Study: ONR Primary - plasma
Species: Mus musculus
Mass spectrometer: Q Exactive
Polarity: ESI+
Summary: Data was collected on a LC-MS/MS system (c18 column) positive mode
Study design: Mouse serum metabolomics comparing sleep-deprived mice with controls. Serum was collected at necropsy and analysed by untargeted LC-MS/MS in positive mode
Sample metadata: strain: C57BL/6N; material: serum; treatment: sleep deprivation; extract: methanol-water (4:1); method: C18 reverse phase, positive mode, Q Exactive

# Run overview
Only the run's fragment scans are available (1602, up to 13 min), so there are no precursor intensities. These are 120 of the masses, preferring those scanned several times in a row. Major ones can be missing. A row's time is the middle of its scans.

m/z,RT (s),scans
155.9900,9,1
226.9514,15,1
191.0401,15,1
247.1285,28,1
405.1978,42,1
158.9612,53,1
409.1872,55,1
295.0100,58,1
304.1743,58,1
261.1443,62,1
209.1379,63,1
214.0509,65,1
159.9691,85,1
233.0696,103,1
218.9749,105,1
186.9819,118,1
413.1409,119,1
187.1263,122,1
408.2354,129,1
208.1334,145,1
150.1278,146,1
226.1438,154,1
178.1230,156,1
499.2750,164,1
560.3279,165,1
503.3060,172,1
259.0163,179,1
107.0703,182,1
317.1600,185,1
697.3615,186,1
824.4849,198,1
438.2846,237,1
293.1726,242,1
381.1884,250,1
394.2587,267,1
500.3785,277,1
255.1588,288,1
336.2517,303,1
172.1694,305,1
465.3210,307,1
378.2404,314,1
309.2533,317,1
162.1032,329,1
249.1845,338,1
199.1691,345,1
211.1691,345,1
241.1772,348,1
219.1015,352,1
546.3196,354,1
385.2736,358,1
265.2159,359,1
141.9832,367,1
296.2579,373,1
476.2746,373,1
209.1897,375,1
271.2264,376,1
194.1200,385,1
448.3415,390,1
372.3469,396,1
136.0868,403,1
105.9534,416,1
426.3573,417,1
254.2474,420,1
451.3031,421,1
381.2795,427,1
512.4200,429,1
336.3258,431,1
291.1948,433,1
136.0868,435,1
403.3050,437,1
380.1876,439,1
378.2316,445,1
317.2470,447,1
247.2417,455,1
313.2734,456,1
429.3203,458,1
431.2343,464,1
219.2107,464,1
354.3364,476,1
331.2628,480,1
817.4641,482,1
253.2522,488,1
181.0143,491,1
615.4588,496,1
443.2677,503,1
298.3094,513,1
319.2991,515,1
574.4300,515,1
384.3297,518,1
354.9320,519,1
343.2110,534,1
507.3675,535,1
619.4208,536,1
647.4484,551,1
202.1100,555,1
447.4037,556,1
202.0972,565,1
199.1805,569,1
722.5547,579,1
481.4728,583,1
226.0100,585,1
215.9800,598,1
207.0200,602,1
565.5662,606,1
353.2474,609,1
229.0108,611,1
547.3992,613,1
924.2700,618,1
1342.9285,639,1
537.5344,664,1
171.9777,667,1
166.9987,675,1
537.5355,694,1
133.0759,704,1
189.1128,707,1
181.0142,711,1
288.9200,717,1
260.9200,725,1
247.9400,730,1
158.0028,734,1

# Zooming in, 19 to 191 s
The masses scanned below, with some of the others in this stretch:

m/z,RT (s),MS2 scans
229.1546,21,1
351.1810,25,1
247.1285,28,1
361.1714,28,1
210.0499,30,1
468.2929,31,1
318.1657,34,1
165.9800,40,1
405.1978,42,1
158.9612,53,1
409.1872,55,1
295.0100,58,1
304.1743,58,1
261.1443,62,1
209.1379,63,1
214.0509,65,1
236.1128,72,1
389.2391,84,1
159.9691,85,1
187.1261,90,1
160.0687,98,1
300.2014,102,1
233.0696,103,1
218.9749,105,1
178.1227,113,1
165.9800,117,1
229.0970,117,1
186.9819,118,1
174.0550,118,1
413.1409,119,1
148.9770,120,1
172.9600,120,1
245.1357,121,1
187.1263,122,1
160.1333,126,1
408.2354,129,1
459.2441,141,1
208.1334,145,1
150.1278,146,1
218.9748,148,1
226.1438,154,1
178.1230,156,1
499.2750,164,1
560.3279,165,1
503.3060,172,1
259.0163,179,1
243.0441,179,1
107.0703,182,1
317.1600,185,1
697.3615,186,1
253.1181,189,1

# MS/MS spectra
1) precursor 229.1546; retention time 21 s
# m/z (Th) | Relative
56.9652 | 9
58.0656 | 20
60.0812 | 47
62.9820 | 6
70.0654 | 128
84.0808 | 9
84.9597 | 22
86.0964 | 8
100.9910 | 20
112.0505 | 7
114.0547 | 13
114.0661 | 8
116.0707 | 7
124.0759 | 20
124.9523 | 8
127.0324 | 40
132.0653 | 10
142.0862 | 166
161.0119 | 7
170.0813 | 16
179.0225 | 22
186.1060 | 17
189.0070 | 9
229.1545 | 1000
The ion is C11H21N2O3+. Class: Carboxylic acids and derivatives.
Peak assignments: 58.0656: C3H8N+ loss of C8H13NO3 | 60.0812: C3H10N+ loss of C8H11NO3 | 70.0654: C4H8N+ loss of C7H13NO3 | 84.0808: C5H10N+ loss of C6H11NO3 | 86.0964: C5H12N+ loss of C6H9NO3 | 114.0547: C5H8NO2+ loss of C6H13NO | 116.0707: C5H10NO2+ loss of C6H11NO | 124.0759: C7H10NO+ loss of C4H11NO2 | 132.0653: C5H10NO3+ loss of C6H11N | 142.0862: C7H12NO2+ loss of C4H9NO | 170.0813: C8H12NO3+ loss of C3H9N | 229.1545: C11H21N2O3+ (precursor)

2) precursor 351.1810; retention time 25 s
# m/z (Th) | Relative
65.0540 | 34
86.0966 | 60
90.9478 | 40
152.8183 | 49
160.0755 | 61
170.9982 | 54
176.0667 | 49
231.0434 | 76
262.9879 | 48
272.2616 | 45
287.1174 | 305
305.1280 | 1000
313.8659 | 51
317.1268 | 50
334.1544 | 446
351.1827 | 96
Ion C20H23N4O2+, likely [M+H]+ of C20H22N4O2; structure open. Class: Indoles and derivatives.
Peak assignments: 86.0966: C5H12N+ | 160.0755: C10H10NO+ loss of C10H13N3O | 287.1174: C19H15N2O+ | 305.1280: C19H17N2O2+ loss of CH6N2 | 334.1544: C20H20N3O2+ loss of NH3 | 351.1827: C20H23N4O2+ (precursor)
Possible structures for C20H22N4O2 [M+H]+ (probability): NCCc1c[nH]c2ccc(O)c(-c3c(O)ccc4[nH]cc(CCN)c34)c12 0.35 | NCCc1cn(-c2c(O)ccc3[nH]cc(CCN)c23)c2ccc(O)cc12 0.08 | NCCc1c(-c2c(O)ccc3[nH]cc(CCN)c23)[nH]c2ccc(O)cc12 0.06 | none of these 0.51

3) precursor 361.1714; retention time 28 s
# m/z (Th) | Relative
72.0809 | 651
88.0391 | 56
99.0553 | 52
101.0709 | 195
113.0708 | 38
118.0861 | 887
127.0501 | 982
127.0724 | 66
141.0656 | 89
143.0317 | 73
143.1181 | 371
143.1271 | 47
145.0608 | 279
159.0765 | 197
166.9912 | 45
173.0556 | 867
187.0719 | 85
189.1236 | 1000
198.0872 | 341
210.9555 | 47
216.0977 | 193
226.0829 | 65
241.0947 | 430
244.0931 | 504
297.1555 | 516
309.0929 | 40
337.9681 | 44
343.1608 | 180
Ion C14H25N4O7+, likely [M+H]+ of C14H24N4O7; structure open.
Peak assignments: 72.0809: C4H10N+ | 88.0391: C3H6NO2+ | 99.0553: C4H7N2O+ | 101.0709: C4H9N2O+ | 118.0861: C5H12NO2+ | 127.0501: C5H7N2O2+ | 141.0656: C6H9N2O2+ | 143.1181: C7H15N2O+ | 145.0608: C5H9N2O3+ | 159.0765: C6H11N2O3+ | 173.0556: C6H9N2O4+ loss of C8H16N2O3 | 187.0719: C7H11N2O4+ loss of C7H14N2O3 | 189.1236: C8H17N2O3+ loss of C6H8N2O4 | 198.0872: C8H12N3O3+ loss of C6H13NO4 | 216.0977: C8H14N3O4+ loss of C6H11NO3 | 226.0829: C9H12N3O4+ loss of C5H13NO3 | 241.0947: C11H15NO5+• | 244.0931: C9H14N3O5+ loss of C5H11NO2 | 297.1555: C13H21N4O4+ loss of CH2O2 + H2O | 343.1608: C14H23N4O6+ loss of H2O
Possible structures for C14H24N4O7 [M+H]+ (probability): CC(NC(=O)C(CC(=O)O)NC(=O)CN)C(=O)NC(C(=O)O)C(C)C (in silico) 0.19 | none of these 0.81

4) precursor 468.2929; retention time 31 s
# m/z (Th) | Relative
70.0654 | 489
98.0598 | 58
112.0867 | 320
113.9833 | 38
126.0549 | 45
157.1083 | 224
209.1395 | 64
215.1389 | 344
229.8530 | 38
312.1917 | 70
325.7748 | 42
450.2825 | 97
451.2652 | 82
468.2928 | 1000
Ion C21H38N7O5+, likely [M+H]+ of C21H37N7O5; structure open. Class: Polypeptides.
Peak assignments: 70.0654: C4H8N+ | 98.0598: C5H8NO+ | 112.0867: C5H10N3+ | 126.0549: C6H8NO2+ | 157.1083: C6H13N4O+ | 209.1395: C10H17N4O+ | 215.1389: C10H19N2O3+ | 312.1917: C15H26N3O4+ loss of C6H12N4O | 450.2825: C21H36N7O4+ loss of H2O | 451.2652: C21H35N6O5+ loss of NH3 | 468.2928: C21H38N7O5+ (precursor)
Possible structures for C21H37N7O5 [M+H]+ (probability): CC(C)C(NC(=O)C1CCCN1C(=O)C1CCCN1C(=O)C(N)CCCNC(=N)N)C(=O)O (in silico) 0.21 | none of these 0.79

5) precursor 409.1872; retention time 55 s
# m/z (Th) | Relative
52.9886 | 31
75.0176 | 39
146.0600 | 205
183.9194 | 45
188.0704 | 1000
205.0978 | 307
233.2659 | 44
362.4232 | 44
The ion is C22H25N4O4+. Class: Indoles and derivatives.
Peak assignments: 146.0600: C9H8NO+ | 188.0704: C11H10NO2+ | 205.0978: C11H13N2O2+

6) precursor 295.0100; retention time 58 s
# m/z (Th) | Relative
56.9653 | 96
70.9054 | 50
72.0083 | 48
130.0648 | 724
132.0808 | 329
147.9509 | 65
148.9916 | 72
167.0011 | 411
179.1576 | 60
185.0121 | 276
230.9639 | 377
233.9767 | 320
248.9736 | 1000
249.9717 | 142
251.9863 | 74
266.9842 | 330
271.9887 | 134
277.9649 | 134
By mass alone: 130.0648 C9H8N+.

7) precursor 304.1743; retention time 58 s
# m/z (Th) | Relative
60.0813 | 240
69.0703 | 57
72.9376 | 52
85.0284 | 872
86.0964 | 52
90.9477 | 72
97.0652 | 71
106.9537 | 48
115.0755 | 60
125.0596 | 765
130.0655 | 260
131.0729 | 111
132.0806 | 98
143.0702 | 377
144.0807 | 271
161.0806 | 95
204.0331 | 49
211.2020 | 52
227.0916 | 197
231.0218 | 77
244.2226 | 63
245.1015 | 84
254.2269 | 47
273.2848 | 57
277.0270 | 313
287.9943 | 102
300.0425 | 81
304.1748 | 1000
Level 3: CAR 7:1;O2 | C14H25NO6 | [M+H]+. Only the carbons, unsaturation and extra oxygens of the chain are known.
Peak assignments: 60.0813: C3H10N+ | 69.0703: C5H9+ | 85.0284: C4H5O2+ | 86.0964: C5H12N+ | 97.0652: C6H9O+ | 115.0755: C6H11O2+ loss of C8H15NO4 | 125.0596: C7H9O2+ loss of C7H17NO4 | 130.0655: C9H8N+ | 131.0729: C9H9N+• | 132.0806: C9H10N+ | 143.0702: C7H11O3+ loss of C7H15NO3 | 144.0807: C10H10N+ | 161.0806: C7H13O4+ loss of C7H13NO2 | 227.0916: C11H15O5+ | 245.1015: C11H17O6+ loss of C3H9N | 304.1748: C14H26NO6+ (precursor)

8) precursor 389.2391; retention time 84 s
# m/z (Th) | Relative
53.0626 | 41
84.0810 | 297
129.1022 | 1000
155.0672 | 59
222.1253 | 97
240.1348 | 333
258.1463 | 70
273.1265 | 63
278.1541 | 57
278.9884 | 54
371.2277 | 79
Ion C17H33N4O6+, likely [M+H]+ of C17H32N4O6; structure open. Class: Polypeptides.
Peak assignments: 84.0810: C5H10N+ | 129.1022: C6H13N2O+ | 155.0672: C3H11N2O5+ | 240.1348: C11H18N3O3+ loss of C6H15NO3 | 371.2277: C17H31N4O5+ loss of H2O
Possible structures for C17H32N4O6 [M+H]+ (probability): Glu-Lys-Leu, CC(C)CC(NC(=O)C(CCCCN)NC(=O)C(N)CCC(=O)O)C(=O)O 0.14 | Glu-Lys-Ile, CCC(C)C(NC(=O)C(CCCCN)NC(=O)C(N)CCC(=O)O)C(=O)O 0.05 | none of these 0.81

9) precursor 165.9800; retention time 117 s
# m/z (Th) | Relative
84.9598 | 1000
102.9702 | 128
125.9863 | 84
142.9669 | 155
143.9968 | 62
Likely inorganic or metal-containing ion.

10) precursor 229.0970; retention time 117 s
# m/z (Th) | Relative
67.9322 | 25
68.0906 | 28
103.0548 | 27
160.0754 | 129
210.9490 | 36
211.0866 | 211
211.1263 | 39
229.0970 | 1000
Ion C13H13N2O2+, likely [M+H]+ of C13H12N2O2; structure open.
Peak assignments: 103.0548: C8H7+ loss of C5H6N2O2 | 160.0754: C10H10NO+ loss of C3H3NO | 211.0866: C13H11N2O+ loss of H2O | 229.0970: C13H13N2O2+ (precursor)

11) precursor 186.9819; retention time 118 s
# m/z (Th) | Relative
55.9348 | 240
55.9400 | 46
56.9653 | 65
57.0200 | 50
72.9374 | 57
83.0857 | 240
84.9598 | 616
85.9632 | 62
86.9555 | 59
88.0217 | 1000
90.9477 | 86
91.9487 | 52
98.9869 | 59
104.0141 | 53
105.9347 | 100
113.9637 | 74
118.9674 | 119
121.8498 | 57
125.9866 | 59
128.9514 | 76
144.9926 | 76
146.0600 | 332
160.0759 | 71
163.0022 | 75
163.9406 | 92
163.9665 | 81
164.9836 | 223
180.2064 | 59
Likely inorganic or metal-containing ion.

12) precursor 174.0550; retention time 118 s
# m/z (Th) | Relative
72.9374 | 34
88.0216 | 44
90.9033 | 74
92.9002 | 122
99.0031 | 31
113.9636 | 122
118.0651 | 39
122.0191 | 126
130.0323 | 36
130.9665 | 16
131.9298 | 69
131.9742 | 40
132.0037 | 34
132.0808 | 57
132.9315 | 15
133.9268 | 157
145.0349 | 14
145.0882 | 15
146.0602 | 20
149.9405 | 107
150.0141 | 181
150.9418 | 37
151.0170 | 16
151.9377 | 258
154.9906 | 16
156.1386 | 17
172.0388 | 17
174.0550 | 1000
Tentative composition C10H8NO2+. The call may need more than this one scan.

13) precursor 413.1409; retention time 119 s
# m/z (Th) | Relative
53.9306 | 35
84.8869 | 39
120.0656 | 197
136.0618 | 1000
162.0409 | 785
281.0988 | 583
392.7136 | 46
Likely N6-Threonylcarbamoyladenosine, CC(O)C(NC(=O)Nc1ncnc2c1ncn2C1OC(CO)C(O)C1O)C(=O)O (C15H20N6O8, [M+H]+). Class: Purine nucleosides.
Peak assignments: 120.0656: C4H10NO3+ (piece *NC(C(=O)O)C(C)O) | 136.0618: C5H6N5+ protonated adenine | 162.0409: C6H4N5O+ | 281.0988: C10H13N6O4+ (piece *n1cnc2c(NC(=O)NC(C(=O)O)C(C)O)ncnc21)
Possible structures for C15H20N6O8 [M+H]+ (probability): N6-Threonylcarbamoyladenosine, CC(O)C(NC(=O)Nc1ncnc2c1ncn2C1OC(CO)C(O)C1O)C(=O)O 0.76 | none of these 0.24

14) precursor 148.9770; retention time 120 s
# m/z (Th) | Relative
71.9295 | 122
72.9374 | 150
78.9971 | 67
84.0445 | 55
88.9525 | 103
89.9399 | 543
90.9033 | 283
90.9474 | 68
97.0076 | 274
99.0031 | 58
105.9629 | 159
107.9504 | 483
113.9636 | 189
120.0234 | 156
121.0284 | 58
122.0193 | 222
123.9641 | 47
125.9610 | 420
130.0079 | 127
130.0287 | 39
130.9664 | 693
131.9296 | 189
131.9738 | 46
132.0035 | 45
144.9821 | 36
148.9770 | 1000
Likely inorganic or metal-containing ion.

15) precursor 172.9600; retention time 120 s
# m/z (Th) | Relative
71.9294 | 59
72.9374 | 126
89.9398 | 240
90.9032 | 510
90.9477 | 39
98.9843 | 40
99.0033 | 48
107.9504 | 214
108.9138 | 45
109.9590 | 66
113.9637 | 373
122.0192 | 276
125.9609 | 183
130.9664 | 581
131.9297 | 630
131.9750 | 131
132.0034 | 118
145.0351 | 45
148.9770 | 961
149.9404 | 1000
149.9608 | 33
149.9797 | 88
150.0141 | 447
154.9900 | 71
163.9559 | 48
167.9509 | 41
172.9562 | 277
Likely inorganic or metal-containing ion.

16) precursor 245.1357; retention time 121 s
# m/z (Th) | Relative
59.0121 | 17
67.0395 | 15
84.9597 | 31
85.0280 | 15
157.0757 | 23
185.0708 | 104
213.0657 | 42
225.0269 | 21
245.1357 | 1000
The ion is C10H22NaO5+. This ion alone may not settle the call.

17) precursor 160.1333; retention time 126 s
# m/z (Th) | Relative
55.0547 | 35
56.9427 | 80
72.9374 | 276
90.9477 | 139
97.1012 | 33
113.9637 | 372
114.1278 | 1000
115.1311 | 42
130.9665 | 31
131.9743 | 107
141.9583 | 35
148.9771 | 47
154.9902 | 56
The ion is C8H18NO2+. Class: Carboxylic acids and derivatives.
Peak assignments: 114.1278: C7H16N+ loss of CH2O2

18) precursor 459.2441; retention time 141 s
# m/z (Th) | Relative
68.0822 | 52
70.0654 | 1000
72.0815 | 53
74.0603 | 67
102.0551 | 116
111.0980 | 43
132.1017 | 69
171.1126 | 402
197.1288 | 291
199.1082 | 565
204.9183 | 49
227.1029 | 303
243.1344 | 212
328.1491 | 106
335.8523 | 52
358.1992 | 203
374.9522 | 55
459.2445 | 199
Ion C20H35N4O8+, likely [M+H]+ of C20H34N4O8; structure open.
Peak assignments: 70.0654: C4H8N+ | 72.0815: C4H10N+ | 74.0603: C3H8NO+ | 102.0551: C4H8NO2+ | 132.1017: C6H14NO2+ | 171.1126: C8H15N2O2+ | 197.1288: C10H17N2O2+ | 199.1082: C9H15N2O3+ | 227.1029: C10H15N2O4+ | 243.1344: C11H19N2O4+ | 328.1491: C14H22N3O6+ loss of C6H13NO2 | 459.2445: C20H35N4O8+ (precursor)
Possible structures for C20H34N4O8 [M+H]+ (probability): CC(C)CC(NC(=O)C(CCC(=O)O)NC(=O)C1CCCN1C(=O)C(N)C(C)O)C(=O)O (in silico) 0.13 | CCC(C)C(NC(=O)C(CCC(=O)O)NC(=O)C1CCCN1C(=O)C(N)C(C)O)C(=O)O (in silico) 0.04 | none of these 0.83

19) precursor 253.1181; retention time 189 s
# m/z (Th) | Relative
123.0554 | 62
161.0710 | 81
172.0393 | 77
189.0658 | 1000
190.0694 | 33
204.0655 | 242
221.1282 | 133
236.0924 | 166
The ion is C12H17N2O4+.
Peak assignments: 123.0554: C6H7N2O+ loss of C6H10O3 | 161.0710: C9H9N2O+ loss of C3H8O3 | 172.0393: C10H6NO2+ | 189.0658: C10H9N2O2+ | 204.0655: C11H10NO3+ | 236.0924: C12H14NO4+ loss of NH3

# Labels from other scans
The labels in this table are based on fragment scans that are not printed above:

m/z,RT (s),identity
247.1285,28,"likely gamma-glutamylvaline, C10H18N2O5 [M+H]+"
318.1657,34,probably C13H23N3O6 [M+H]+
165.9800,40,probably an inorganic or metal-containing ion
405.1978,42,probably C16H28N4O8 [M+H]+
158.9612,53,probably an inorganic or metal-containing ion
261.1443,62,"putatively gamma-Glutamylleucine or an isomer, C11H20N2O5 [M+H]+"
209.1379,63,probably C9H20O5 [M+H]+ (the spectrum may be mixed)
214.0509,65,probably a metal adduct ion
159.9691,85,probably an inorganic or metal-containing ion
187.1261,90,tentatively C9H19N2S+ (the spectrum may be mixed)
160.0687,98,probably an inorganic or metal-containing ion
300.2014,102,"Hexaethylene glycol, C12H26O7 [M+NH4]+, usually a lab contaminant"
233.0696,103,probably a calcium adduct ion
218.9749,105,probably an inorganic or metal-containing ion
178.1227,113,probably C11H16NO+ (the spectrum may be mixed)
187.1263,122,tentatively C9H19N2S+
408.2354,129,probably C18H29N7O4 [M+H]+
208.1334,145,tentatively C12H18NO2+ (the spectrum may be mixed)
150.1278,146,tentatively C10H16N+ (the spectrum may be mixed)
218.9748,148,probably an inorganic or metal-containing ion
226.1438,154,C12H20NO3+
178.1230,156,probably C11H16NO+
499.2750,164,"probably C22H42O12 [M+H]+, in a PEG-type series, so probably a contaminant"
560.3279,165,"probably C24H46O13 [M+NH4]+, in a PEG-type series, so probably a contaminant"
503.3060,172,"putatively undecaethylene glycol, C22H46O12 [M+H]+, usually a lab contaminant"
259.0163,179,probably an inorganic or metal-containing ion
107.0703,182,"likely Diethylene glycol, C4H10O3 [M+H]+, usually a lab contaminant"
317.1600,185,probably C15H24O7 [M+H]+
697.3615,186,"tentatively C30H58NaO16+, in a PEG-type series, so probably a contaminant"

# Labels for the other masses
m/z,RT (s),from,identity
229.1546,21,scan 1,C11H21N2O3+
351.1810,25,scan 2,probably C20H22N4O2 [M+H]+
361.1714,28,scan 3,probably C14H24N4O7 [M+H]+
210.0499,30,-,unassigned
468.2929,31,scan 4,probably C21H37N7O5 [M+H]+
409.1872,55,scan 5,C22H25N4O4+
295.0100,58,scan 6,unassigned
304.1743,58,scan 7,"CAR 7:1;O2, C14H25NO6 [M+H]+"
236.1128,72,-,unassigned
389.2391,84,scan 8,probably C17H32N4O6 [M+H]+
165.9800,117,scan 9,probably an inorganic or metal-containing ion
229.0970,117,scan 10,probably C13H12N2O2 [M+H]+
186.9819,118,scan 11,probably an inorganic or metal-containing ion
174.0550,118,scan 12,tentatively C10H8NO2+
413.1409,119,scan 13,"likely N6-Threonylcarbamoyladenosine, C15H20N6O8 [M+H]+"
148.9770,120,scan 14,probably an inorganic or metal-containing ion
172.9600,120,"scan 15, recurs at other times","probably an inorganic or metal-containing ion (perhaps background, or a peak's tail)"
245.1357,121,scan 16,probably C10H22NaO5+
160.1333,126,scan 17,C8H18NO2+
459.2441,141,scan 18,probably C20H34N4O8 [M+H]+
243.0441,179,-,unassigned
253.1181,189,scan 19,C12H17N2O4+